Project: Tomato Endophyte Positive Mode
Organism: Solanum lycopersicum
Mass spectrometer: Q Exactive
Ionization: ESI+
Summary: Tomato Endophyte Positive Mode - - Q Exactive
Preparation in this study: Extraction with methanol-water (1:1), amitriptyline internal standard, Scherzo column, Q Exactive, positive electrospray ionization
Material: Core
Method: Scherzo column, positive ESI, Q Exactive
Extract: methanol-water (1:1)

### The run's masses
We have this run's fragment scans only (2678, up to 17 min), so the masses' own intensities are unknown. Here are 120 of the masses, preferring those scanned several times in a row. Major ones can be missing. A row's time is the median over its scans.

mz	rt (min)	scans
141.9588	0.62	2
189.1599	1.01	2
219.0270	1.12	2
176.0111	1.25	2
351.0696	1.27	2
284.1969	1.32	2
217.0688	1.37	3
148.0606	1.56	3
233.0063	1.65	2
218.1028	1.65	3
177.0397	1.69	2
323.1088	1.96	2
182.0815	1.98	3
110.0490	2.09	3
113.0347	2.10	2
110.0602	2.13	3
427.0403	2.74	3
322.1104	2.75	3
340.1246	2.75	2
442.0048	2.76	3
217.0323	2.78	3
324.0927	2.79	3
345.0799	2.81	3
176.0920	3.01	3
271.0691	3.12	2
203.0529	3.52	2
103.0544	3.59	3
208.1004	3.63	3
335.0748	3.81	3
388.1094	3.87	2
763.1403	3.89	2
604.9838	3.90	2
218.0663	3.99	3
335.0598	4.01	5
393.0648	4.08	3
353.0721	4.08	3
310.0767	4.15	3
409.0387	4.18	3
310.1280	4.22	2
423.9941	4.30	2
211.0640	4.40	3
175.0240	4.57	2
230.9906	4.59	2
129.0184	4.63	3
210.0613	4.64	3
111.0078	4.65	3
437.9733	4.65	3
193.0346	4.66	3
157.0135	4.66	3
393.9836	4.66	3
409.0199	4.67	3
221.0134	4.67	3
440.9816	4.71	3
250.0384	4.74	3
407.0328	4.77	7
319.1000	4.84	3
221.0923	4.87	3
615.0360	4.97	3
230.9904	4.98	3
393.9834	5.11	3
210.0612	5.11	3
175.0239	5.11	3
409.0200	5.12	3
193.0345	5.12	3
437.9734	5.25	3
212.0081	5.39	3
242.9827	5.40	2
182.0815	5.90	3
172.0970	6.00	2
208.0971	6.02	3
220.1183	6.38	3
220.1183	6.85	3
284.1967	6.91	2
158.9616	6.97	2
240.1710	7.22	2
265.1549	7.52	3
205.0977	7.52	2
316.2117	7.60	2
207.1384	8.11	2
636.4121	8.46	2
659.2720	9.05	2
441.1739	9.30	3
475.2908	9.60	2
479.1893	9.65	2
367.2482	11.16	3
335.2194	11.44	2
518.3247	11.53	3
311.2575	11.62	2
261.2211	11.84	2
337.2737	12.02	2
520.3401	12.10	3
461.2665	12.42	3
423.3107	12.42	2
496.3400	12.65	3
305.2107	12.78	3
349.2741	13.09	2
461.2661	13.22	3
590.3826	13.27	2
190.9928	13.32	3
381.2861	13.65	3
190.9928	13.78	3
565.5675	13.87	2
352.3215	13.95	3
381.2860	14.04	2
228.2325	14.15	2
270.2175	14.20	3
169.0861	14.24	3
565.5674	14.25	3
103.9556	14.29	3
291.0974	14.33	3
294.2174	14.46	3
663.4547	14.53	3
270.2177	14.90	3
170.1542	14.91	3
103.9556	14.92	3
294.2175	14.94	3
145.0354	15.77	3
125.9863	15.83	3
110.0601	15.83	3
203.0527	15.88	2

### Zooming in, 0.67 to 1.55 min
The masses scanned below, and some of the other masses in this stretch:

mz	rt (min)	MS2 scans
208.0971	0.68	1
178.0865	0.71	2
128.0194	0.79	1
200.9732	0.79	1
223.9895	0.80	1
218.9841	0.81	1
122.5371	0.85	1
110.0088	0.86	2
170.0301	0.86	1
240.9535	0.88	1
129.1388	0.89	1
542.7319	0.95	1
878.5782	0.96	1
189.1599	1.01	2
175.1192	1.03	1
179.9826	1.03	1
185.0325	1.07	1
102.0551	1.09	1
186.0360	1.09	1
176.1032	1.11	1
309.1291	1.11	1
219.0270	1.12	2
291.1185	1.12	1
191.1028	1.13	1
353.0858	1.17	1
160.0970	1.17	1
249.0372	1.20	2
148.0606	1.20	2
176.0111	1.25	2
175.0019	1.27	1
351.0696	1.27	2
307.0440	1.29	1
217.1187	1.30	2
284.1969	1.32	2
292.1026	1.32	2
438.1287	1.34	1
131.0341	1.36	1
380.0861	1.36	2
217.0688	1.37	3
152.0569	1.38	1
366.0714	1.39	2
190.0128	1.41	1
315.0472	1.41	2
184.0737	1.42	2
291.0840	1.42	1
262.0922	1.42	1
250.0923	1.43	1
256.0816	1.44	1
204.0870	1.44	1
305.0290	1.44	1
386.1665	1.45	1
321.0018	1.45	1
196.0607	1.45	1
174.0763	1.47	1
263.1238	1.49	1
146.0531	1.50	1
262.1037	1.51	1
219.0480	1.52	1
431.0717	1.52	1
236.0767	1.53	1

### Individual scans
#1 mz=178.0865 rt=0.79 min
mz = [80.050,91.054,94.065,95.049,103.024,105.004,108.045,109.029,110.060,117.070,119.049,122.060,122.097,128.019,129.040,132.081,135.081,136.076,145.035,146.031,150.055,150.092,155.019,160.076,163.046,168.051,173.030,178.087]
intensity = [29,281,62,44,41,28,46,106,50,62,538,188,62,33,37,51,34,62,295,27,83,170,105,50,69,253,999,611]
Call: Ion formula probably C10H12NO2+.

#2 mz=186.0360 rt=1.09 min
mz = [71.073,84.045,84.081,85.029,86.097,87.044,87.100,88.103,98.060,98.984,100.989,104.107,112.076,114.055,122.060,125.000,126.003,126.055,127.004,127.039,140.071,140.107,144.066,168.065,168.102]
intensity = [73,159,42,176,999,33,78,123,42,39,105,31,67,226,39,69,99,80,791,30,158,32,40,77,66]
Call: Fragments with one fitting formula: 114.055 C5H8NO2+, 85.029 C4H5O2+, 84.045 C4H6NO+. Commonly read as 84.045 (glutamate or glutamine fragment), though other structures fit. No confident formula. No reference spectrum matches.

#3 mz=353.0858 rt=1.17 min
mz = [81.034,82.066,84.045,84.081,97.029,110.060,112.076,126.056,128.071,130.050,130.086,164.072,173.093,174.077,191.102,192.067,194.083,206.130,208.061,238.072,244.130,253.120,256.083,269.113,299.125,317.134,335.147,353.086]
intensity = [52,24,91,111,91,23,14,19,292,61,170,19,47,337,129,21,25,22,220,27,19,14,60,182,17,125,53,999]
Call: Fragments with one fitting formula: 130.086 C6H12NO2+, 130.050 C5H8NO3+, 128.071 C6H10NO2+, 126.056 C6H8NO2+, 110.060 C6H8NO+, 97.029 C5H5O2+, 84.081 C5H10N+, 84.045 C4H6NO+, 82.066 C5H8N+, 81.034 C5H5O+. Commonly read as 84.081 (lysine or pipecolate immonium), 84.045 (glutamate or glutamine fragment), though other structures fit. Formula candidates: C10H18N4O8P+ 0.11. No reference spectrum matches.

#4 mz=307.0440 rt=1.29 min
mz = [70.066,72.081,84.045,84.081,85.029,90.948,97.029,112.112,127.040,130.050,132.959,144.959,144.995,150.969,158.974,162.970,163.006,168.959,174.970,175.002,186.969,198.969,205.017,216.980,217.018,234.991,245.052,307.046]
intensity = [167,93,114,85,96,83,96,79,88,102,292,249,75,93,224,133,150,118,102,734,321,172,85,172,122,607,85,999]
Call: Ion formula probably C10H12KN4O5+. This ion alone may not settle the call.

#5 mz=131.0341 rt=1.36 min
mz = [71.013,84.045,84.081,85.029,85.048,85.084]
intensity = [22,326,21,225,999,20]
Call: C5H7O4+; most likely C5H6O4 as [M+H]+. No structure assigned. Some main peaks are unassigned, so the spectrum may be mixed.

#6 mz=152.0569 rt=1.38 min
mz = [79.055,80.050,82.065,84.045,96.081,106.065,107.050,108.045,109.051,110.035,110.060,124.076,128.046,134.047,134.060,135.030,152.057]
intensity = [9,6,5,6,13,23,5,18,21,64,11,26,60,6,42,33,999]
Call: Composition C5H6N5O+; not identified further.

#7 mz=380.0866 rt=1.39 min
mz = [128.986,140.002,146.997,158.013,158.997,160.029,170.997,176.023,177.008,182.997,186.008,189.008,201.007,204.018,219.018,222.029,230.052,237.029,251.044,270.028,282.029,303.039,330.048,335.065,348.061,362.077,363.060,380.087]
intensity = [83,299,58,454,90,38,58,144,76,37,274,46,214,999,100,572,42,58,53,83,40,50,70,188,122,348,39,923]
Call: Likely metal adduct ion. A better scan would help confirm this.

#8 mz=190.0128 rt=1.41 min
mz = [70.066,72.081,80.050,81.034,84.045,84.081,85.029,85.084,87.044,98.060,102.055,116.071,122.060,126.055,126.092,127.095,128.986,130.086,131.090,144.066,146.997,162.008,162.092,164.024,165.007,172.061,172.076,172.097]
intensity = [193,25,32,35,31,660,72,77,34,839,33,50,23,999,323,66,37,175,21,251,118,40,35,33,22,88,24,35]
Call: Composition C5H5KN5O+; not identified further. This ion alone may not settle the call. Some main peaks are unassigned, so the spectrum may be mixed.

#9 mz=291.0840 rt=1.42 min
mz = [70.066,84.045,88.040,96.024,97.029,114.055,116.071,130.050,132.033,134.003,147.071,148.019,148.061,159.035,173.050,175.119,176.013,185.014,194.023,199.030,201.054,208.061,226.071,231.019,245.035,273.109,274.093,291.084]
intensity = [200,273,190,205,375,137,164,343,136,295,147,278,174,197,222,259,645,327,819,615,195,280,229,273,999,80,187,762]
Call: Fragments with one fitting formula: 130.050 C5H8NO3+, 116.071 C5H10NO2+, 114.055 C5H8NO2+, 97.029 C5H5O2+, 88.040 C3H6NO2+, 84.045 C4H6NO+, 70.066 C4H8N+. Commonly read as 84.045 (glutamate or glutamine fragment), 70.066 (proline immonium), though other structures fit. No confident formula. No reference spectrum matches.

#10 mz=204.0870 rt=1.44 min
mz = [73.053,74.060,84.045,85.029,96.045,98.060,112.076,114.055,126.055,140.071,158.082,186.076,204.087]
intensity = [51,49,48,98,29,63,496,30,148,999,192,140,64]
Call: Composition C8H14NO5+; not identified further.
Assigned peaks:
74.060: C3H8NO+
84.045: C4H6NO+
85.029: C4H5O2+
98.060: C5H8NO+
112.076: C6H10NO+ (loss of C2H4O4)
126.055: C6H8NO2+ (loss of C2H6O3)
140.071: C7H10NO2+ (loss of CH2O2 + H2O)
158.082: C7H12NO3+ (loss of CH2O2)
186.076: C8H12NO4+ (loss of H2O)
204.087: C8H14NO5+ (precursor)

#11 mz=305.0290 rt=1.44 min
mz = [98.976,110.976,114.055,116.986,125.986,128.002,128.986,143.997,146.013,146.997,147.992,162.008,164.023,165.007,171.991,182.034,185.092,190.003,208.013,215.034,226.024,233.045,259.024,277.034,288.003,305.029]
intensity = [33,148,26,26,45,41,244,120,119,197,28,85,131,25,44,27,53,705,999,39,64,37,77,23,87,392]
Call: Likely metal adduct ion.

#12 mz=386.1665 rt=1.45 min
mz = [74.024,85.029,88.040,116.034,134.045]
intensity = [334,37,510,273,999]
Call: Fragments with one fitting formula: 116.034 C4H6NO3+, 88.040 C3H6NO2+, 74.024 C2H4NO2+. No confident formula. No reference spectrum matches.

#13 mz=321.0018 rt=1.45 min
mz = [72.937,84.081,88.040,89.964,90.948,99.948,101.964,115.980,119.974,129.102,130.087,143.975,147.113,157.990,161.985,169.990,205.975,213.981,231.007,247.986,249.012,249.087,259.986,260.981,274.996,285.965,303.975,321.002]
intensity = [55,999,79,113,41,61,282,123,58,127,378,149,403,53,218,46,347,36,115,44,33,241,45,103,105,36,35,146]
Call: Losses from the precursor: CH2O2 to 274.996, C2H4O2 to 260.981. Fragments with one fitting formula: 88.040 C3H6NO2+, 84.081 C5H10N+. Commonly read as 84.081 (lysine or pipecolate immonium), though other structures fit. No confident formula. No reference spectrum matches.

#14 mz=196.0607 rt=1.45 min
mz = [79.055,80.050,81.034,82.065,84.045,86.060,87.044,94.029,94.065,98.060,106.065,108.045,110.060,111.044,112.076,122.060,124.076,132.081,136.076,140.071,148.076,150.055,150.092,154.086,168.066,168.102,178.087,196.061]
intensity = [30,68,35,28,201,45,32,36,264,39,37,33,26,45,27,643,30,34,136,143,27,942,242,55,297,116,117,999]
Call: Composition C9H10NO4+; not identified further.
Assigned peaks:
80.050: C5H6N+
84.045: C4H6NO+
94.065: C6H8N+
98.060: C5H8NO+ (loss of C4H2O3)
111.044: C6H7O2+ (loss of C3H3NO2)
122.060: C7H8NO+ (loss of C2H2O3)
140.071: C7H10NO2+ (loss of C2O2)
150.055: C8H8NO2+ (loss of CH2O2)
168.066: C8H10NO3+ (loss of CO)
196.061: C9H10NO4+ (precursor)

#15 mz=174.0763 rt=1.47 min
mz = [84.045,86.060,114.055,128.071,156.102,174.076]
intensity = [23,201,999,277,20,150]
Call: C7H12NO4+; most likely C7H11NO4 as [M+H]+. No structure assigned.
Assigned peaks:
86.060: C4H8NO+ (loss of C3H4O3)
114.055: C5H8NO2+ (loss of C2H4O2)
128.071: C6H10NO2+ (loss of CH2O2)
174.076: C7H12NO4+ (precursor)
Ranked candidates for C7H11NO4 [M+H]+:
O=C(O)CCN1CCC1C(=O)O (in silico): 0.17
5-carboxymethylproline, O=C(O)CC1CCC(C(=O)O)N1: 0.04
something else: 0.79

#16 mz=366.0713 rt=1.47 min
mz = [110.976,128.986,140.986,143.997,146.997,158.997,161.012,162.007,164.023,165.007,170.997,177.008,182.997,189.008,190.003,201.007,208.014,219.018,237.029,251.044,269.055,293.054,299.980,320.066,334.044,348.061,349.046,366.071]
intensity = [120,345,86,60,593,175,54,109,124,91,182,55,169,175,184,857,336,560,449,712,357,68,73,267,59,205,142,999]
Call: Likely metal adduct ion.

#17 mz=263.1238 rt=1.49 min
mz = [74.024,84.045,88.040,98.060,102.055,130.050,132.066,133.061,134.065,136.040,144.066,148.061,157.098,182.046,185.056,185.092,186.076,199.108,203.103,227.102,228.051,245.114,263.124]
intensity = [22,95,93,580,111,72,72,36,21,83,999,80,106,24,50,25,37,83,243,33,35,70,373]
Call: C10H19N2O6+; most likely C10H18N2O6 as [M+H]+. No structure assigned. Class: Carboxylic acids and derivatives.
Assigned peaks:
84.045: C4H6NO+
88.040: C3H6NO2+
98.060: C5H8NO+
102.055: C4H8NO2+
130.050: C5H8NO3+
132.066: C5H10NO3+
136.040: C7H6NO2+
144.066: C6H10NO3+
148.061: C5H10NO4+
157.098: C7H13N2O2+
185.056: C7H9N2O4+
199.108: C9H15N2O3+ (loss of CH2O2 + H2O)
203.103: C8H15N2O4+ (loss of C2H4O2)
245.114: C10H17N2O5+ (loss of H2O)
263.124: C10H19N2O6+ (precursor)

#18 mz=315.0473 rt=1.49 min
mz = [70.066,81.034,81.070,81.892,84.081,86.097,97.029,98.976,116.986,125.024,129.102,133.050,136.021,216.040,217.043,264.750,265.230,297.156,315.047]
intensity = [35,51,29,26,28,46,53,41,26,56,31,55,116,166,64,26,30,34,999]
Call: Fragments with one fitting formula: 125.024 C6H5O3+, 97.029 C5H5O2+, 86.097 C5H12N+, 84.081 C5H10N+, 81.070 C6H9+, 81.034 C5H5O+, 70.066 C4H8N+. Commonly read as 86.097 (leucine or isoleucine immonium), 84.081 (lysine or pipecolate immonium), 70.066 (proline immonium), though other structures fit. No confident formula. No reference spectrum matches.

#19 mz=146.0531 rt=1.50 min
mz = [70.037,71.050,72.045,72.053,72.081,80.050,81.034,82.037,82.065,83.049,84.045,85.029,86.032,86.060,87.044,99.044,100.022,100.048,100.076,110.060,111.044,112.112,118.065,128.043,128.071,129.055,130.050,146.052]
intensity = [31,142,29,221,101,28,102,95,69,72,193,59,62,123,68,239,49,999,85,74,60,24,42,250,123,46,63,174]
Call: Composition C6H9O4+; not identified further. The selected precursor is its M+1 isotope peak.

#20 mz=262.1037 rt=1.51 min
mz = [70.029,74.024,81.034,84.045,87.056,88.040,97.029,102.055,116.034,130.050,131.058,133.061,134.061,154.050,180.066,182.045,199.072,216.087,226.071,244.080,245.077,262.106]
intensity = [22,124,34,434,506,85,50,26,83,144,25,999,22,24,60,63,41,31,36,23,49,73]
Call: Likely gamma-Glutamylasparagine, NC(=O)CC(NC(=O)CCC(N)C(=O)O)C(=O)O (C9H15N3O6, [M+H]+). Class: Carboxylic acids and derivatives.
Assigned peaks:
74.024: C2H4NO2+
84.045: C4H6NO+
87.056: C3H7N2O+
88.040: C3H6NO2+
97.029: C5H5O2+
116.034: C4H6NO3+ (*C(CC(N)=O)C(=O)O)
130.050: C5H8NO3+ (*C(=O)CCC(N)C(=O)O)
133.061: C4H9N2O3+ (*NC(CC(N)=O)C(=O)O)
182.045: C8H8NO4+
199.072: C8H11N2O4+ (loss of CH5NO2)
245.077: C9H13N2O6+ (loss of NH3)
262.106: C9H16N3O6+ (precursor)
Ranked candidates for C9H15N3O6 [M+H]+:
gamma-Glutamylasparagine, NC(=O)CC(NC(=O)CCC(N)C(=O)O)C(=O)O: 0.71
glu-asn, NC(=O)CC(NC(=O)C(N)CCC(=O)O)C(=O)O: 0.03
something else: 0.26

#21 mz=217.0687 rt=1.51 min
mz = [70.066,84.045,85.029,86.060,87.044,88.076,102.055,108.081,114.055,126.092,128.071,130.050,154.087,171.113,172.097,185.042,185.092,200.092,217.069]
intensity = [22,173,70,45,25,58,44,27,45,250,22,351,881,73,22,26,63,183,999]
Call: Ion formula probably C7H14NaO6+. A better scan would help confirm this. Some main peaks are unassigned, so the spectrum may be mixed.

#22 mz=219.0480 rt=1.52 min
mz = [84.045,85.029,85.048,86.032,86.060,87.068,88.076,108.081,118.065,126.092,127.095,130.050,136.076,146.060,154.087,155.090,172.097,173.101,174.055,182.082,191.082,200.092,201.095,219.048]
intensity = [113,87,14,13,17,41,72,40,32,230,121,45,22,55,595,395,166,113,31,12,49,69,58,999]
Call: Ion formula probably C6H12NaO7+. This spectrum alone may not be enough to confirm it. Some main peaks are unassigned, so the spectrum may be mixed.

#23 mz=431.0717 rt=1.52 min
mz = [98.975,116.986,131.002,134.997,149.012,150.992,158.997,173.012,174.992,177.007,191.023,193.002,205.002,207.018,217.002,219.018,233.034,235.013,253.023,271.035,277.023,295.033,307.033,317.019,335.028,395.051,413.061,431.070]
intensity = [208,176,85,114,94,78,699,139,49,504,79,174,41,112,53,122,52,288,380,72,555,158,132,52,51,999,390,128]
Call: Losses from the precursor: H2O to 413.061, 2 H2O to 395.051. No confident formula. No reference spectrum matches.

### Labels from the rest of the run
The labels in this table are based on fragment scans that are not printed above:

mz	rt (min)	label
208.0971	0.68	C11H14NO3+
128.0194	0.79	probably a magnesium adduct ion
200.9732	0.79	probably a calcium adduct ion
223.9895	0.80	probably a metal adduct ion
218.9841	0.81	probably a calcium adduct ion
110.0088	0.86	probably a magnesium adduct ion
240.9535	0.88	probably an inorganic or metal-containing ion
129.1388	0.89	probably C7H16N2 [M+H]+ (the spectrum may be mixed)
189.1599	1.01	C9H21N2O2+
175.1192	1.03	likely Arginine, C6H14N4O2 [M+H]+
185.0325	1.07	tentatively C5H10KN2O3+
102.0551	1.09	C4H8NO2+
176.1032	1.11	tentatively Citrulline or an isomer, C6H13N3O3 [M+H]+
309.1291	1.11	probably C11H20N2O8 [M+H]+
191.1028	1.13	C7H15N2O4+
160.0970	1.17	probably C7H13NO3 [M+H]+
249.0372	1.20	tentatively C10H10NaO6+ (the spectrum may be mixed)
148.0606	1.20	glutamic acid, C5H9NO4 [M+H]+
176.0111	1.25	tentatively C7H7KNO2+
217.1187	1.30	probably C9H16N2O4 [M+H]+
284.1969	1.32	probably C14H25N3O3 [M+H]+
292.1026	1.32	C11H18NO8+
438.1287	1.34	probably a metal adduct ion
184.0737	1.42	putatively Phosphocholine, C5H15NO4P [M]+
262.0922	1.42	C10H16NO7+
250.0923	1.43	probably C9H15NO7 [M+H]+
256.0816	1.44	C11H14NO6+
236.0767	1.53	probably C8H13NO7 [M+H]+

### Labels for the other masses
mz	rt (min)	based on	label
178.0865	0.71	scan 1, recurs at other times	tentatively C10H12NO2+ (perhaps background, or a peak's tail)
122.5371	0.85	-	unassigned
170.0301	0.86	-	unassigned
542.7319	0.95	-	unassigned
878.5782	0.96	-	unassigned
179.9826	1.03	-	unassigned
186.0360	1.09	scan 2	unassigned
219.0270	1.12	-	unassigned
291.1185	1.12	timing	probably [M+H-H2O]+ of the molecule that gives 309.1291 (C11H20N2O8)
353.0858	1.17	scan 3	unassigned
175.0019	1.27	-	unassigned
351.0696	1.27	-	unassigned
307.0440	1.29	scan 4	tentatively C10H12KN4O5+
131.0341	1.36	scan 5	probably C5H6O4 [M+H]+ (the spectrum may be mixed)
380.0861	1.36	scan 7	probably a metal adduct ion
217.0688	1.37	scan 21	tentatively C7H14NaO6+ (the spectrum may be mixed)
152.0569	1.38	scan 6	probably C5H6N5O+
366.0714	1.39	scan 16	probably a metal adduct ion
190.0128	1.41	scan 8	probably C5H5KN5O+ (the spectrum may be mixed)
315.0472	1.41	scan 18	unassigned
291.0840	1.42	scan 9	unassigned
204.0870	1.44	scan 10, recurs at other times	C8H14NO5+ (perhaps background, or a peak's tail)
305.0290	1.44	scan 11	probably a metal adduct ion
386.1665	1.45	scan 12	unassigned
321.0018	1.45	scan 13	unassigned
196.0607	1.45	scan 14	C9H10NO4+
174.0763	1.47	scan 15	probably C7H11NO4 [M+H]+
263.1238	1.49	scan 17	probably C10H18N2O6 [M+H]+
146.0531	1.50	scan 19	perhaps an isotope peak of C6H9O4+
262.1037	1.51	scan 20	likely gamma-Glutamylasparagine, C9H15N3O6 [M+H]+
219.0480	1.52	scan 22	tentatively C6H12NaO7+ (the spectrum may be mixed)
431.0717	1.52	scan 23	unassigned

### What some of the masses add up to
- At 1.11 min, 2 masses probably come from one molecule, C11H20N2O8: 309.1291 [M+H]+ and 291.1185 [M+H-H2O]+.